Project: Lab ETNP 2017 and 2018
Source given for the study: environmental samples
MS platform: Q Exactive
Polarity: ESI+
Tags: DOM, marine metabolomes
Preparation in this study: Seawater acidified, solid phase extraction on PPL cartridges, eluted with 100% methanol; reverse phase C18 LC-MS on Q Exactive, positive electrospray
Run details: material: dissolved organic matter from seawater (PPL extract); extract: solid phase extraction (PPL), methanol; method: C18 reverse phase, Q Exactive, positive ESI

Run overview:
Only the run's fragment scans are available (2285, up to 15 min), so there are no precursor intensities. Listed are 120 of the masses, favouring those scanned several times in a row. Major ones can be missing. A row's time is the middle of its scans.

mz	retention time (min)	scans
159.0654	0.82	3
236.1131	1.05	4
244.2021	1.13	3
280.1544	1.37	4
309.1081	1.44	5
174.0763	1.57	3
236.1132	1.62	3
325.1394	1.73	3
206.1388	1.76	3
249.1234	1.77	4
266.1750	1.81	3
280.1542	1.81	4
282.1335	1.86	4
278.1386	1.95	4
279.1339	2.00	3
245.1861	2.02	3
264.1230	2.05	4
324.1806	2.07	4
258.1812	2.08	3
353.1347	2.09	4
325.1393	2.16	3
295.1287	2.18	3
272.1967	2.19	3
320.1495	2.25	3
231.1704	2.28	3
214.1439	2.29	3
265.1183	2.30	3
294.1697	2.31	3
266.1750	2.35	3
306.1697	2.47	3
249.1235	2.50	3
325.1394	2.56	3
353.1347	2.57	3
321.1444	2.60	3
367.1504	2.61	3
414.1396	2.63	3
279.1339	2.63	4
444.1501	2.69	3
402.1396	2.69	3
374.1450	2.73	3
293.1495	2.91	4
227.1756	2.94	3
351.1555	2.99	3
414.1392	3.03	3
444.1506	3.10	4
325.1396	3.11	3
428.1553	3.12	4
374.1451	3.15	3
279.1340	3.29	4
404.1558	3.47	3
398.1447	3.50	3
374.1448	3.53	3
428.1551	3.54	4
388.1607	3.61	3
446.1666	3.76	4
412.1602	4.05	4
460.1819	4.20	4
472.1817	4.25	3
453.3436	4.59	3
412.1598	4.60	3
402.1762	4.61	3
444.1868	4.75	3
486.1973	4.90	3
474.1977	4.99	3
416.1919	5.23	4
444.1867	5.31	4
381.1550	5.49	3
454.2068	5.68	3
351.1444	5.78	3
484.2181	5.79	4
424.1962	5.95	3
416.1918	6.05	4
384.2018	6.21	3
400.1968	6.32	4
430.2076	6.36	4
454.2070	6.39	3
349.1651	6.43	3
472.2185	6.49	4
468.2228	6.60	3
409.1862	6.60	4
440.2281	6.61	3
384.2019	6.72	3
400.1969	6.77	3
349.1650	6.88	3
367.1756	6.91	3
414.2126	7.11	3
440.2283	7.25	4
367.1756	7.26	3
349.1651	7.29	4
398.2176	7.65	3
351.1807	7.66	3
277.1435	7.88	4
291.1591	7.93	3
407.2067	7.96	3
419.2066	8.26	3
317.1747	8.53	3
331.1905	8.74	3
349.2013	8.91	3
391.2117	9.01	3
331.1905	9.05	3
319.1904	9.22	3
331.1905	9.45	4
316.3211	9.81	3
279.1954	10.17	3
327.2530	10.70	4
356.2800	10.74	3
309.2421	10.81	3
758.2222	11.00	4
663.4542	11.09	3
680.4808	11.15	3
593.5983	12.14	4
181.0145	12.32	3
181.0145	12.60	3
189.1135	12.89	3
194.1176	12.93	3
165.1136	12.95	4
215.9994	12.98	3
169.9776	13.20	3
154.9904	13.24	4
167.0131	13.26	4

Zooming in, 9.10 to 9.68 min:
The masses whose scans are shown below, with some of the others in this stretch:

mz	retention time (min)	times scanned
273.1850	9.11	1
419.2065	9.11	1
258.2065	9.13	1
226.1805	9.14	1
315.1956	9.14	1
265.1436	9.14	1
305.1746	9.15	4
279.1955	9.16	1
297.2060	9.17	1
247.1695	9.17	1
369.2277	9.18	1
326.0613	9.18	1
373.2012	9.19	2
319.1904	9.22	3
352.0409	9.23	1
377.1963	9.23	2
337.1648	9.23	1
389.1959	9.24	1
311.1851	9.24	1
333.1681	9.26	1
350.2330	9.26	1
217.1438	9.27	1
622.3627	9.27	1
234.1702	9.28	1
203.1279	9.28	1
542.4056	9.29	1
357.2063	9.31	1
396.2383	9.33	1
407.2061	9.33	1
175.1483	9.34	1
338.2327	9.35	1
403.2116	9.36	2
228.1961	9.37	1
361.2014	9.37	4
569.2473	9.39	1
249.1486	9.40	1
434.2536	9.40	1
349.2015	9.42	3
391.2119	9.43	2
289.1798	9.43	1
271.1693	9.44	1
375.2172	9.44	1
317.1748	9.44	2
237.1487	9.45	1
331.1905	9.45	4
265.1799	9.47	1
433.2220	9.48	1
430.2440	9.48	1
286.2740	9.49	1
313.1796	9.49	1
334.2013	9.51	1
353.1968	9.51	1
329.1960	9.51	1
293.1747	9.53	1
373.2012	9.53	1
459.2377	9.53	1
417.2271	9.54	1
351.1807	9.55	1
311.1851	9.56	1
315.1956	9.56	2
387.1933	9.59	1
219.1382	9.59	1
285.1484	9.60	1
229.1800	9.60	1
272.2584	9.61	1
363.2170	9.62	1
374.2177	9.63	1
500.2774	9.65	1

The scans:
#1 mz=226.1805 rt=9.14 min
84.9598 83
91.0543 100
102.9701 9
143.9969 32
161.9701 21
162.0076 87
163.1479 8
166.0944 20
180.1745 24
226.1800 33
Composition C13H24NO2+; not identified further. A better scan would help confirm this.

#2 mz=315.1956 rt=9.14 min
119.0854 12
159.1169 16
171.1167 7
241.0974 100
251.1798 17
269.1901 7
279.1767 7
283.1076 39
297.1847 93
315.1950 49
Composition C20H27O3+; not identified further.

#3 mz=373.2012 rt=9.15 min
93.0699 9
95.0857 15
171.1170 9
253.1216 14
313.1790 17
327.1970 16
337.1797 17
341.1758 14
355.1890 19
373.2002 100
Composition C22H29O5+; not identified further. (p = 0.99).
Annotated peaks: 93.0699 = C7H9+; 95.0857 = C7H11+; 171.1170 = C13H15+; 253.1216 = C17H17O2+; 313.1790 = C20H25O3+ (C2H4O2 lost); 337.1797 = C22H25O3+ (2 H2O lost); 341.1758 = C21H25O4+ (CH4O lost); 373.2002 = C22H29O5+ (precursor)

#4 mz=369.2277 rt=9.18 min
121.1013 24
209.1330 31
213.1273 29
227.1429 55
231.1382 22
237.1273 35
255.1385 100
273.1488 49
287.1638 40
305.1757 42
Ion C20H33O6+, likely [M+H]+ of C20H32O6; structure open. (p = 0.78).
Annotated peaks: 121.1013 = C9H13+; 237.1273 = C17H17O+; 255.1385 = C17H19O2+; 273.1488 = C17H21O3+; 287.1638 = C18H23O3+; 305.1757 = C18H25O4+

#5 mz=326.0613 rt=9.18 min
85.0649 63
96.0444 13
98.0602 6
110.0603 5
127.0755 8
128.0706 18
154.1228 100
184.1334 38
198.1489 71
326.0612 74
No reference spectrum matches. No formula scored well. Fragments with one fitting formula: 128.0706 C6H10NO2+, 98.0602 C5H8NO+, 96.0444 C5H6NO+, 85.0649 C5H9O+.

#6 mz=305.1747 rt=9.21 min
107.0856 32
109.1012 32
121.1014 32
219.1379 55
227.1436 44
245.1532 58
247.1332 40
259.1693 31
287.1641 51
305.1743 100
Composition C18H25O4+; not identified further. (p = 0.99).
Annotated peaks: 107.0856 = C8H11+; 109.1012 = C8H13+; 121.1014 = C9H13+; 219.1379 = C14H19O2+ (C4H6O2 lost); 227.1436 = C16H19O+ (C2H6O3 lost); 245.1532 = C16H21O2+ (C2H4O2 lost); 247.1332 = C15H19O3+ (C3H6O lost); 259.1693 = C17H23O2+ (CH2O2 lost); 287.1641 = C18H23O3+ (H2O lost); 305.1743 = C18H25O4+ (precursor)

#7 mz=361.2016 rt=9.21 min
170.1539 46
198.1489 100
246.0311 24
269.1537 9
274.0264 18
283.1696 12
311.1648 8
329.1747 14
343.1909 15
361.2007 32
Composition C21H29O5+; not identified further. Some main peaks are unassigned, so the spectrum may be mixed.

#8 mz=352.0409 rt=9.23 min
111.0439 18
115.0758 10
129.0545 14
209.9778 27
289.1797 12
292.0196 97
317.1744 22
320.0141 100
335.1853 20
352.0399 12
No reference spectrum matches. Tentative formulas, best first: C16H15ClNO4S+, score 0.21. Mass differences fit CH4O to 320.0141, C2H4O2 to 292.0196. Fragments with one fitting formula: 129.0545 C6H9O3+, 115.0758 C6H11O2+, 111.0439 C6H7O2+.

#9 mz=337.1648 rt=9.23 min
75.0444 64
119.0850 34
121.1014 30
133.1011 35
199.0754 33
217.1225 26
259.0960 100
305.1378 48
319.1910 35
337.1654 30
Ion C18H25O6+, likely [M+H]+ of C18H24O6; structure open. (p = 0.83).
Annotated peaks: 75.0444 = C3H7O2+; 119.0850 = C9H11+; 121.1014 = C9H13+; 133.1011 = C10H13+; 217.1225 = C14H17O2+; 259.0960 = C15H15O4+; 305.1378 = C17H21O5+ (CH4O lost); 337.1654 = C18H25O6+ (precursor)

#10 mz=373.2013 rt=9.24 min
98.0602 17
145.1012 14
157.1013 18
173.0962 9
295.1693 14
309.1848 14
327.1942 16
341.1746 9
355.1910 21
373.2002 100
Composition C22H29O5+; not identified further. (p = 0.99).
Annotated peaks: 145.1012 = C11H13+; 157.1013 = C12H13+; 173.0962 = C12H13O+; 295.1693 = C20H23O2+ (C2H6O3 lost); 309.1848 = C21H25O2+ (CH2O2 + H2O lost); 327.1942 = C21H27O3+ (CH2O2 lost); 341.1746 = C21H25O4+ (CH4O lost); 355.1910 = C22H27O4+ (H2O lost); 373.2002 = C22H29O5+ (precursor)

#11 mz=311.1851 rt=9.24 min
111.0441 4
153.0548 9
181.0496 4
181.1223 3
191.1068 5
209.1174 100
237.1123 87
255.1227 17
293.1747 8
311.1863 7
Ion C17H27O5+, likely [M+H]+ of C17H26O5; structure open. (p = 0.83).
Annotated peaks: 111.0441 = C6H7O2+; 153.0548 = C8H9O3+; 181.0496 = C9H9O4+; 191.1068 = C12H15O2+; 209.1174 = C12H17O3+; 237.1123 = C13H17O4+ (C4H10O lost); 255.1227 = C13H19O5+ (C4H8 lost); 293.1747 = C17H25O4+ (H2O lost); 311.1863 = C17H27O5+ (precursor)

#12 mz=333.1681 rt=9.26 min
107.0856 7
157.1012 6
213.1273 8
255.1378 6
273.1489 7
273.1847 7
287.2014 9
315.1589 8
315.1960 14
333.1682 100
Composition C19H25O5+; not identified further. (p = 1.00).
Annotated peaks: 107.0856 = C8H11+; 157.1012 = C12H13+; 213.1273 = C15H17O+; 255.1378 = C17H19O2+ (C2H6O3 lost); 273.1489 = C17H21O3+ (C2H4O2 lost); 315.1589 = C19H23O4+ (H2O lost); 333.1682 = C19H25O5+ (precursor)

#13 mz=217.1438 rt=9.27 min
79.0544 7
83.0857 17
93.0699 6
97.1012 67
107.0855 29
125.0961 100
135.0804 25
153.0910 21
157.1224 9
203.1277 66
Likely Dimethyl azelate, COC(=O)CCCCCCCC(=O)OC (C11H20O4, [M+H]+). (p = 0.71). Likely class: Fatty Acyls.
Ranked candidates for C11H20O4 [M+H]+: Dimethyl azelate, COC(=O)CCCCCCCC(=O)OC: 71%; 10-Methoxy-10-oxodecanoic acid, COC(=O)CCCCCCCCC(=O)O: 4%; something else: 25%
Annotated peaks: 79.0544 = C6H7+; 83.0857 = C6H11+; 93.0699 = C7H9+; 97.1012 = C7H13+; 107.0855 = C8H11+; 125.0961 = C8H13O+ (C3H8O3 lost); 135.0804 = C9H11O+; 153.0910 = C9H13O2+; 157.1224 = C9H17O2+ (C2H4O2 lost); 203.1277 = C10H19O4+ (CH2 lost)

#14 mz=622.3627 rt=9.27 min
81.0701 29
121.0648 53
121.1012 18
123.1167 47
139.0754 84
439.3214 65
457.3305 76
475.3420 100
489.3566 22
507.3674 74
Best ion formula, uncertain: C30H56NO10S+. (p = 0.75).
Annotated peaks: 81.0701 = C6H9+; 121.0648 = C8H9O+; 121.1012 = C9H13+; 123.1167 = C9H15+; 139.0754 = C8H11O2+; 439.3214 = C29H43O3+; 457.3305 = C29H45O4+; 475.3420 = C29H47O5+

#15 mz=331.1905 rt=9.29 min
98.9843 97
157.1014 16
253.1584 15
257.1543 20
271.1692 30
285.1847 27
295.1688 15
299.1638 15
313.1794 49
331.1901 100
Composition C20H27O4+; not identified further. (p = 1.00).
Annotated peaks: 157.1014 = C12H13+; 253.1584 = C18H21O+ (C2H6O3 lost); 257.1543 = C17H21O2+ (C3H6O2 lost); 271.1692 = C18H23O2+ (C2H4O2 lost); 285.1847 = C19H25O2+ (CH2O2 lost); 295.1688 = C20H23O2+ (2 H2O lost); 299.1638 = C19H23O3+ (CH4O lost); 313.1794 = C20H25O3+ (H2O lost); 331.1901 = C20H27O4+ (precursor)

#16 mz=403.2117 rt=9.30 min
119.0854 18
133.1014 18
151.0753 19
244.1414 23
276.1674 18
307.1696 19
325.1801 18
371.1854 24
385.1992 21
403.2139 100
Composition C23H31O6+; not identified further. (p = 0.99).
Annotated peaks: 119.0854 = C9H11+; 133.1014 = C10H13+; 151.0753 = C9H11O2+; 307.1696 = C21H23O2+; 325.1801 = C21H25O3+ (C2H6O3 lost); 371.1854 = C22H27O5+ (CH4O lost); 403.2139 = C23H31O6+ (precursor)

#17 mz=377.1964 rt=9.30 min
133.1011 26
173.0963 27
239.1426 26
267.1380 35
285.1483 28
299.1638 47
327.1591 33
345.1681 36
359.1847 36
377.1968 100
Ion C21H29O6+, likely [M+H]+ of C21H28O6; structure open. (p = 0.83).
Ranked candidates for C21H28O6 [M+H]+: picrasin B, COC1=C(C)C2CC(=O)OC3CC4C(C)CC(O)C(=O)C4(C)C(C1=O)C32C: 16%; COC1=CCC2CC3OC(=O)CC4C(C)C5OCOC5C(C2(C)C1=O)C34C (in silico): 3%; something else: 81%
Annotated peaks: 133.1011 = C10H13+; 173.0963 = C12H13O+; 239.1426 = C17H19O+; 267.1380 = C18H19O2+; 285.1483 = C18H21O3+ (C3H8O3 lost); 299.1638 = C19H23O3+ (C2H6O3 lost); 327.1591 = C20H23O4+; 359.1847 = C21H27O5+ (H2O lost); 377.1968 = C21H29O6+ (precursor)

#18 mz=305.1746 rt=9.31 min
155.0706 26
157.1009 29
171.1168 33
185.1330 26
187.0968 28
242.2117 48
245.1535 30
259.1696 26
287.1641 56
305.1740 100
Composition C18H25O4+; not identified further. (p = 0.99).
Annotated peaks: 155.0706 = C8H11O3+; 157.1009 = C12H13+; 171.1168 = C13H15+; 185.1330 = C14H17+; 187.0968 = C9H15O4+; 245.1535 = C16H21O2+ (C2H4O2 lost); 259.1696 = C17H23O2+ (CH2O2 lost); 287.1641 = C18H23O3+ (H2O lost); 305.1740 = C18H25O4+ (precursor)

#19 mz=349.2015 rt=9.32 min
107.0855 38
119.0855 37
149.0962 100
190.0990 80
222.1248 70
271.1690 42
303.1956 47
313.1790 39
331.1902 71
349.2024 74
Composition C20H29O5+; not identified further. (p = 1.00).
Annotated peaks: 107.0855 = C8H11+; 119.0855 = C9H11+; 149.0962 = C10H13O+; 190.0990 = C12H14O2+•; 222.1248 = C13H18O3+•; 271.1690 = C18H23O2+ (C2H6O3 lost); 303.1956 = C19H27O3+ (CH2O2 lost); 313.1790 = C20H25O3+ (2 H2O lost); 331.1902 = C20H27O4+ (H2O lost); 349.2024 = C20H29O5+ (precursor)

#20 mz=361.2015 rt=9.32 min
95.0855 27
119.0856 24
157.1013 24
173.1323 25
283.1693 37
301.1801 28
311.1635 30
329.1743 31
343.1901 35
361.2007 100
Composition C21H29O5+; not identified further. (p = 1.00).
Annotated peaks: 95.0855 = C7H11+; 119.0856 = C9H11+; 157.1013 = C12H13+; 173.1323 = C13H17+; 283.1693 = C19H23O2+ (C2H6O3 lost); 301.1801 = C19H25O3+ (C2H4O2 lost); 311.1635 = C20H23O3+; 329.1743 = C20H25O4+ (CH4O lost); 343.1901 = C21H27O4+ (H2O lost); 361.2007 = C21H29O5+ (precursor)

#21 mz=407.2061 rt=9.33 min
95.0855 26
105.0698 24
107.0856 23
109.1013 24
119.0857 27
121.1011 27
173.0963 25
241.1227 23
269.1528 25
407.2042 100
Ion C22H31O7+, likely [M+H]+ of C22H30O7; structure open. (p = 0.84). Likely class: Prenol lipids.
Annotated peaks: 95.0855 = C7H11+; 105.0698 = C8H9+; 107.0856 = C8H11+; 109.1013 = C8H13+; 119.0857 = C9H11+; 121.1011 = C9H13+; 173.0963 = C12H13O+; 241.1227 = C16H17O2+; 269.1528 = C18H21O2+; 407.2042 = C22H31O7+ (precursor)

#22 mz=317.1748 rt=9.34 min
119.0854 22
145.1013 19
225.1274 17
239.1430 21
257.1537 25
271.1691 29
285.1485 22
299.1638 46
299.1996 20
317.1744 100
Composition C19H25O4+; not identified further. (p = 1.00).
Annotated peaks: 119.0854 = C9H11+; 145.1013 = C11H13+; 225.1274 = C16H17O+ (C3H8O3 lost); 239.1430 = C17H19O+ (C2H6O3 lost); 257.1537 = C17H21O2+ (C2H4O2 lost); 271.1691 = C18H23O2+ (CH2O2 lost); 285.1485 = C18H21O3+ (CH4O lost); 299.1638 = C19H23O3+ (H2O lost); 317.1744 = C19H25O4+ (precursor)

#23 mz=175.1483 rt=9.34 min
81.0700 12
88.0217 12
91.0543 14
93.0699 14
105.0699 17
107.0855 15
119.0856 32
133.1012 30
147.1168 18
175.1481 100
Composition C13H19+; not identified further. Possibly formed in the source. (p = 1.00).
Annotated peaks: 81.0700 = C6H9+ (C7H10 lost); 91.0543 = C7H7+ (C6H12 lost); 93.0699 = C7H9+ (C6H10 lost); 105.0699 = C8H9+ (C5H10 lost); 107.0855 = C8H11+ (C5H8 lost); 119.0856 = C9H11+ (C4H8 lost); 133.1012 = C10H13+ (C3H6 lost); 147.1168 = C11H15+ (C2H4 lost); 175.1481 = C13H19+ (precursor)

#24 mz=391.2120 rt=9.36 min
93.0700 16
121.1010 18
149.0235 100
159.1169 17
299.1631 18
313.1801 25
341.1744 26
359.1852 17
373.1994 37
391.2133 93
[M+H]+ of C22H30O6; best candidate, uncertain: Neoquassin, COC1=CC(C)C2CC3OC(O)CC4C(C)=C(OC)C(=O)C(C2(C)C1=O)C34C. (p = 0.53). Likely class: Prenol lipids.
Ranked candidates for C22H30O6 [M+H]+: Neoquassin, COC1=CC(C)C2CC3OC(O)CC4C(C)=C(OC)C(=O)C(C2(C)C1=O)C34C: 53%; something else: 47%
Annotated peaks: 93.0700 = C7H9+; 121.1010 = C9H13+; 149.0235 = C8H5O3+; 159.1169 = C12H15+; 299.1631 = C19H23O3+ (C3H8O3 lost); 313.1801 = C20H25O3+ (C2H6O3 lost); 341.1744 = C21H25O4+; 359.1852 = C21H27O5+ (CH4O lost); 391.2133 = C22H31O6+ (precursor)

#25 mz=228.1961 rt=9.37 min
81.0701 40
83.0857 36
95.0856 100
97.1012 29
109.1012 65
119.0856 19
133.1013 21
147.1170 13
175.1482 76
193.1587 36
Composition C13H26NO2+; not identified further. (p = 1.00). Likely class: Fatty Acyls.
Annotated peaks: 81.0701 = C6H9+; 83.0857 = C6H11+; 95.0856 = C7H11+; 97.1012 = C7H13+; 109.1012 = C8H13+; 119.0856 = C9H11+; 133.1013 = C10H13+; 147.1170 = C11H15+; 175.1482 = C13H19+ (2 H2O + NH3 lost); 193.1587 = C13H21O+ (H2O + NH3 lost)

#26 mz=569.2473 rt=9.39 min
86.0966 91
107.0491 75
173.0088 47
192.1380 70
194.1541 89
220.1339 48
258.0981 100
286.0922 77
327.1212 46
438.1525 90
Ion C26H41N4O6S2+, likely [M+H]+ of C26H40N4O6S2; structure open. (p = 0.78).
Annotated peaks: 86.0966 = C5H12N+; 107.0491 = C7H7O+; 192.1380 = C12H18NO+; 194.1541 = C12H20NO+; 220.1339 = C13H18NO2+; 286.0922 = C13H20NO2S2+; 327.1212 = C23H19S+; 438.1525 = C20H28N3O4S2+

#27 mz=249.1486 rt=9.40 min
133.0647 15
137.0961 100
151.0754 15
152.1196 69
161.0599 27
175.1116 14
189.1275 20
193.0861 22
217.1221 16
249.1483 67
Composition C15H21O3+; not identified further. (p = 1.00).
Annotated peaks: 133.0647 = C9H9O+; 137.0961 = C9H13O+; 151.0754 = C9H11O2+ (C6H10O lost); 161.0599 = C10H9O2+ (C5H12O lost); 175.1116 = C12H15O+ (C3H6O2 lost); 189.1275 = C13H17O+ (C2H4O2 lost); 193.0861 = C11H13O3+ (C4H8 lost); 217.1221 = C14H17O2+ (CH4O lost); 249.1483 = C15H21O3+ (precursor)

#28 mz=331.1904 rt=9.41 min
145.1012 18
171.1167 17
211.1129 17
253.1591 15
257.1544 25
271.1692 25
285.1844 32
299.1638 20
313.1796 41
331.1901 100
Composition C20H27O4+; not identified further. (p = 0.99).
Annotated peaks: 145.1012 = C11H13+; 171.1167 = C13H15+; 253.1591 = C18H21O+ (C2H6O3 lost); 257.1544 = C17H21O2+ (C3H6O2 lost); 271.1692 = C18H23O2+ (C2H4O2 lost); 285.1844 = C19H25O2+ (CH2O2 lost); 299.1638 = C19H23O3+ (CH4O lost); 313.1796 = C20H25O3+ (H2O lost); 331.1901 = C20H27O4+ (precursor)

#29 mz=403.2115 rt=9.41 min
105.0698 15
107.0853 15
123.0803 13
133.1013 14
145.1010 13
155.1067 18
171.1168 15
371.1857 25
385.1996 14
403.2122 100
Composition C23H31O6+; not identified further. (p = 0.97).
Annotated peaks: 105.0698 = C8H9+; 107.0853 = C8H11+; 123.0803 = C8H11O+; 133.1013 = C10H13+; 145.1010 = C11H13+; 155.1067 = C9H15O2+; 171.1168 = C13H15+; 371.1857 = C22H27O5+ (CH4O lost); 385.1996 = C23H29O5+ (H2O lost); 403.2122 = C23H31O6+ (precursor)

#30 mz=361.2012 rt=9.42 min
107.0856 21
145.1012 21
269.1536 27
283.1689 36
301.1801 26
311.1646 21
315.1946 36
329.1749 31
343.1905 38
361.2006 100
Composition C21H29O5+; not identified further. (p = 1.00).
Annotated peaks: 107.0856 = C8H11+; 145.1012 = C11H13+; 269.1536 = C18H21O2+ (C3H8O3 lost); 283.1689 = C19H23O2+ (C2H6O3 lost); 301.1801 = C19H25O3+ (C2H4O2 lost); 311.1646 = C20H23O3+; 315.1946 = C20H27O3+ (CH2O2 lost); 329.1749 = C20H25O4+ (CH4O lost); 343.1905 = C21H27O4+ (H2O lost); 361.2006 = C21H29O5+ (precursor)

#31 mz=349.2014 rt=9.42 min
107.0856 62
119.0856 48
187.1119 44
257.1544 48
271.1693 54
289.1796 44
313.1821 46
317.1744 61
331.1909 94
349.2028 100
Composition C20H29O5+; not identified further. (p = 0.99).
Annotated peaks: 107.0856 = C8H11+; 119.0856 = C9H11+; 187.1119 = C13H15O+; 257.1544 = C17H21O2+ (C3H8O3 lost); 271.1693 = C18H23O2+ (C2H6O3 lost); 289.1796 = C18H25O3+ (C2H4O2 lost); 317.1744 = C19H25O4+ (CH4O lost); 331.1909 = C20H27O4+ (H2O lost); 349.2028 = C20H29O5+ (precursor)

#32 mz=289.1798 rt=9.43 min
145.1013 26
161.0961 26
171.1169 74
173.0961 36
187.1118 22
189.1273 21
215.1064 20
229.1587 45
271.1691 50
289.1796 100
Composition C18H25O3+; not identified further. (p = 1.00).
Annotated peaks: 145.1013 = C11H13+; 161.0961 = C11H13O+; 171.1169 = C13H15+; 173.0961 = C12H13O+; 187.1118 = C13H15O+; 189.1273 = C13H17O+; 215.1064 = C14H15O2+ (C4H10O lost); 229.1587 = C16H21O+ (C2H4O2 lost); 271.1691 = C18H23O2+ (H2O lost); 289.1796 = C18H25O3+ (precursor)

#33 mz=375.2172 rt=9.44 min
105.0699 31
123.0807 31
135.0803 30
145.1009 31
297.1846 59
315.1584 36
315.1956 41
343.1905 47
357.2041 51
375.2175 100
Ion C22H31O5+, likely [M+H]+ of C22H30O5; structure open. (p = 0.71).
Ranked candidates: COC1=CC(C)C2CC3OC(=O)CC4C(C)=C(OC)CC(C2(C)C1=O)C34C as [M+H]+: 25%; Nigakilactone B, COC1=CC(C)C2CC3OC(=O)CC4C(C)C(OC)C(O)C(C2(C)C1=O)C34C as [M+H-H2O]+: 3%; something else: 72%
Annotated peaks: 105.0699 = C8H9+; 123.0807 = C8H11O+; 135.0803 = C9H11O+; 145.1009 = C11H13+; 297.1846 = C20H25O2+ (C2H6O3 lost); 315.1584 = C19H23O4+ (C3H8O lost); 315.1956 = C20H27O3+ (C2H4O2 lost); 343.1905 = C21H27O4+ (CH4O lost); 375.2175 = C22H31O5+ (precursor)

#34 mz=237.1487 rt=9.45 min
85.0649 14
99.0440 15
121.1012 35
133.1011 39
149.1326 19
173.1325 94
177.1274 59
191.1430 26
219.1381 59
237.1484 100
Ion C14H21O3+, likely [M+H]+ of C14H20O3; structure open. (p = 0.92).
Annotated peaks: 85.0649 = C5H9O+; 99.0440 = C5H7O2+; 121.1012 = C9H13+; 133.1011 = C10H13+; 149.1326 = C11H17+ (C3H4O3 lost); 173.1325 = C13H17+ (CH2O2 + H2O lost); 177.1274 = C12H17O+ (C2H4O2 lost); 191.1430 = C13H19O+ (CH2O2 lost); 219.1381 = C14H19O2+ (H2O lost); 237.1484 = C14H21O3+ (precursor)

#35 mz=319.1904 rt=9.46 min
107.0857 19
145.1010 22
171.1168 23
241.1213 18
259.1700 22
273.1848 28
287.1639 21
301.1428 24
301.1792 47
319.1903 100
Composition C19H27O4+; not identified further. (p = 1.00).
Annotated peaks: 107.0857 = C8H11+; 145.1010 = C11H13+; 171.1168 = C13H15+; 259.1700 = C17H23O2+ (C2H4O2 lost); 273.1848 = C18H25O2+ (CH2O2 lost); 287.1639 = C18H23O3+ (CH4O lost); 301.1792 = C19H25O3+ (H2O lost); 319.1903 = C19H27O4+ (precursor)

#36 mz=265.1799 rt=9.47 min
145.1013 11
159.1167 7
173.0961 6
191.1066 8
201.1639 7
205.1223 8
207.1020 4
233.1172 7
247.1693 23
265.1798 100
Ion C16H25O3+, likely [M+H]+ of C16H24O3; structure open. (p = 0.86).
Annotated peaks: 145.1013 = C11H13+; 159.1167 = C12H15+; 191.1066 = C12H15O2+ (C4H10O lost); 201.1639 = C15H21+ (CH2O2 + H2O lost); 205.1223 = C13H17O2+ (C3H8O lost); 207.1020 = C12H15O3+ (C4H10 lost); 247.1693 = C16H23O2+ (H2O lost); 265.1798 = C16H25O3+ (precursor)

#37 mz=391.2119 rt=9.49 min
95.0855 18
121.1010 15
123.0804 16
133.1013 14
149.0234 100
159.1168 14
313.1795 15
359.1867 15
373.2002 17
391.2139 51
Composition C22H31O6+; not identified further. (p = 1.00).
Annotated peaks: 95.0855 = C7H11+; 121.1010 = C9H13+; 123.0804 = C8H11O+; 133.1013 = C10H13+; 149.0234 = C8H5O3+; 159.1168 = C12H15+; 313.1795 = C20H25O3+ (C2H6O3 lost); 359.1867 = C21H27O5+ (CH4O lost); 373.2002 = C22H29O5+ (H2O lost); 391.2139 = C22H31O6+ (precursor)

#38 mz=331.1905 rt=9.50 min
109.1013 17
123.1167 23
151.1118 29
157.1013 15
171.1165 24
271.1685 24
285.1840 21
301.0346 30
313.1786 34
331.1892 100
Composition C20H27O4+; not identified further. (p = 0.99).
Annotated peaks: 109.1013 = C8H13+; 123.1167 = C9H15+; 151.1118 = C10H15O+; 157.1013 = C12H13+; 171.1165 = C13H15+; 271.1685 = C18H23O2+ (C2H4O2 lost); 285.1840 = C19H25O2+ (CH2O2 lost); 331.1892 = C20H27O4+ (precursor)

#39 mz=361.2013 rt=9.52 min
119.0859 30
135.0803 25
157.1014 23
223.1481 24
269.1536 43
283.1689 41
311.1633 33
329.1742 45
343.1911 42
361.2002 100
Composition C21H29O5+; not identified further. (p = 1.00).
Annotated peaks: 119.0859 = C9H11+; 135.0803 = C9H11O+; 157.1014 = C12H13+; 223.1481 = C17H19+; 269.1536 = C18H21O2+ (C3H8O3 lost); 283.1689 = C19H23O2+ (C2H6O3 lost); 311.1633 = C20H23O3+; 329.1742 = C20H25O4+ (CH4O lost); 343.1911 = C21H27O4+ (H2O lost); 361.2002 = C21H29O5+ (precursor)

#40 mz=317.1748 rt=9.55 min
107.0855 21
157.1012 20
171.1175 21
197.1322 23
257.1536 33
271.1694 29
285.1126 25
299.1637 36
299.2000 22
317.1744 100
Composition C19H25O4+; not identified further. (p = 0.99).
Annotated peaks: 107.0855 = C8H11+; 157.1012 = C12H13+; 171.1175 = C13H15+; 197.1322 = C15H17+; 257.1536 = C17H21O2+ (C2H4O2 lost); 271.1694 = C18H23O2+ (CH2O2 lost); 299.1637 = C19H23O3+ (H2O lost); 317.1744 = C19H25O4+ (precursor)

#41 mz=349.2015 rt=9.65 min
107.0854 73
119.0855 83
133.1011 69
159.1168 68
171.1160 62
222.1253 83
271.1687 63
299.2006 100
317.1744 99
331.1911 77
Composition C20H29O5+; not identified further. (p = 1.00).
Annotated peaks: 107.0854 = C8H11+; 119.0855 = C9H11+; 133.1011 = C10H13+; 159.1168 = C12H15+; 171.1160 = C13H15+; 222.1253 = C13H18O3+•; 271.1687 = C18H23O2+ (C2H6O3 lost); 317.1744 = C19H25O4+ (CH4O lost); 331.1911 = C20H27O4+ (H2O lost)

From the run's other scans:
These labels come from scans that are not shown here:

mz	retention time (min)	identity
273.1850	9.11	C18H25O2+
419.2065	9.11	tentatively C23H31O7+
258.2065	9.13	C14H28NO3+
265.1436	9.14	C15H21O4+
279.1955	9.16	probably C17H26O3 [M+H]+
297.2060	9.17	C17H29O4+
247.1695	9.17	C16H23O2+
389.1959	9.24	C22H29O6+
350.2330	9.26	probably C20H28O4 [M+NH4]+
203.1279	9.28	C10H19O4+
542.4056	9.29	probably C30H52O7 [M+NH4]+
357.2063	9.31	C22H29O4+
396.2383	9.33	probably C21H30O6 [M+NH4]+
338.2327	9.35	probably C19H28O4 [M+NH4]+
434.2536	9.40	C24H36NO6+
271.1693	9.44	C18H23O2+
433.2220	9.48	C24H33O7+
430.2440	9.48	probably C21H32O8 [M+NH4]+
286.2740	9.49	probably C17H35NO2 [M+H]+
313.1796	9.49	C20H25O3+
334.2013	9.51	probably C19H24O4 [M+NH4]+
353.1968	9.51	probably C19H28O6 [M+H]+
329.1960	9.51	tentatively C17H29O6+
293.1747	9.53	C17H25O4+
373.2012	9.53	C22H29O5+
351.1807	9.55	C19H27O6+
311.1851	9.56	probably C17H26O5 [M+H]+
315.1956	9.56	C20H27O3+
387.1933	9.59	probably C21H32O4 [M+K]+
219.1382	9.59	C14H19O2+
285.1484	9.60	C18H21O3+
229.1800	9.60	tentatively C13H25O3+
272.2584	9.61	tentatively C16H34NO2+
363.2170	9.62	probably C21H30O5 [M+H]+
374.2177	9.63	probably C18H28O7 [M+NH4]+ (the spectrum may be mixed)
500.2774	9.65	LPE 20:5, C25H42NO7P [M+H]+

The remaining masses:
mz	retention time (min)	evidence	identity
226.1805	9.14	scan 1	probably C13H24NO2+
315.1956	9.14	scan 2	probably C20H27O3+
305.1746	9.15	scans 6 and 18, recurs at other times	C18H25O4+ (perhaps background, or a peak's tail)
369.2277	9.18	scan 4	probably C20H32O6 [M+H]+
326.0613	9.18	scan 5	no label
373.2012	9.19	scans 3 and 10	C22H29O5+
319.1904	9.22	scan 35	C19H27O4+
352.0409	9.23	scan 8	no label
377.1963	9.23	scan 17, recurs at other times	probably C21H28O6 [M+H]+ (perhaps background, or a peak's tail)
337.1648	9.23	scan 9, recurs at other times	probably C18H24O6 [M+H]+ (perhaps background, or a peak's tail)
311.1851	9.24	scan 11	probably C17H26O5 [M+H]+
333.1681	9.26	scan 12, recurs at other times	C19H25O5+ (perhaps background, or a peak's tail)
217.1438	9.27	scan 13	likely Dimethyl azelate, C11H20O4 [M+H]+
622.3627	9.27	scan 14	tentatively C30H56NO10S+
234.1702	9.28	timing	probably [M+NH4]+ of the molecule that gives 217.1438 (likely Dimethyl azelate)
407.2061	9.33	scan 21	probably C22H30O7 [M+H]+
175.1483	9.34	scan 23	C13H19+
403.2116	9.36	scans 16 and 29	C23H31O6+
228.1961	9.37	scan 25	C13H26NO2+
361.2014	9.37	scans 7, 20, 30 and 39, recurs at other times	probably C21H29O5+ (the spectrum may be mixed) (perhaps background, or a peak's tail)
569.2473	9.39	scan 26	probably C26H40N4O6S2 [M+H]+
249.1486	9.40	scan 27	C15H21O3+
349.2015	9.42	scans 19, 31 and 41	C20H29O5+
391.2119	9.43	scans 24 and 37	tentatively Neoquassin, C22H30O6 [M+H]+
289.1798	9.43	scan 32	C18H25O3+
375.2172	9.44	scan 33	probably C22H30O5 [M+H]+
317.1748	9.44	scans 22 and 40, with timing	probably [M+H]+ of the molecule that gives 334.2013 (C19H24O4)
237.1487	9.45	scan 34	probably C14H20O3 [M+H]+
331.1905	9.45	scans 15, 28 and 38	C20H27O4+
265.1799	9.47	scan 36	probably C16H24O3 [M+H]+
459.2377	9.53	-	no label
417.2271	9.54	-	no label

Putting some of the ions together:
- At 9.27 min, 2 masses probably come from one molecule, likely Dimethyl azelate (C11H20O4): 217.1438 [M+H]+ and 234.1702 [M+NH4]+.
- At 9.51 min, 2 masses probably come from one molecule, C19H24O4: 334.2013 [M+NH4]+ and 317.1748 [M+H]+.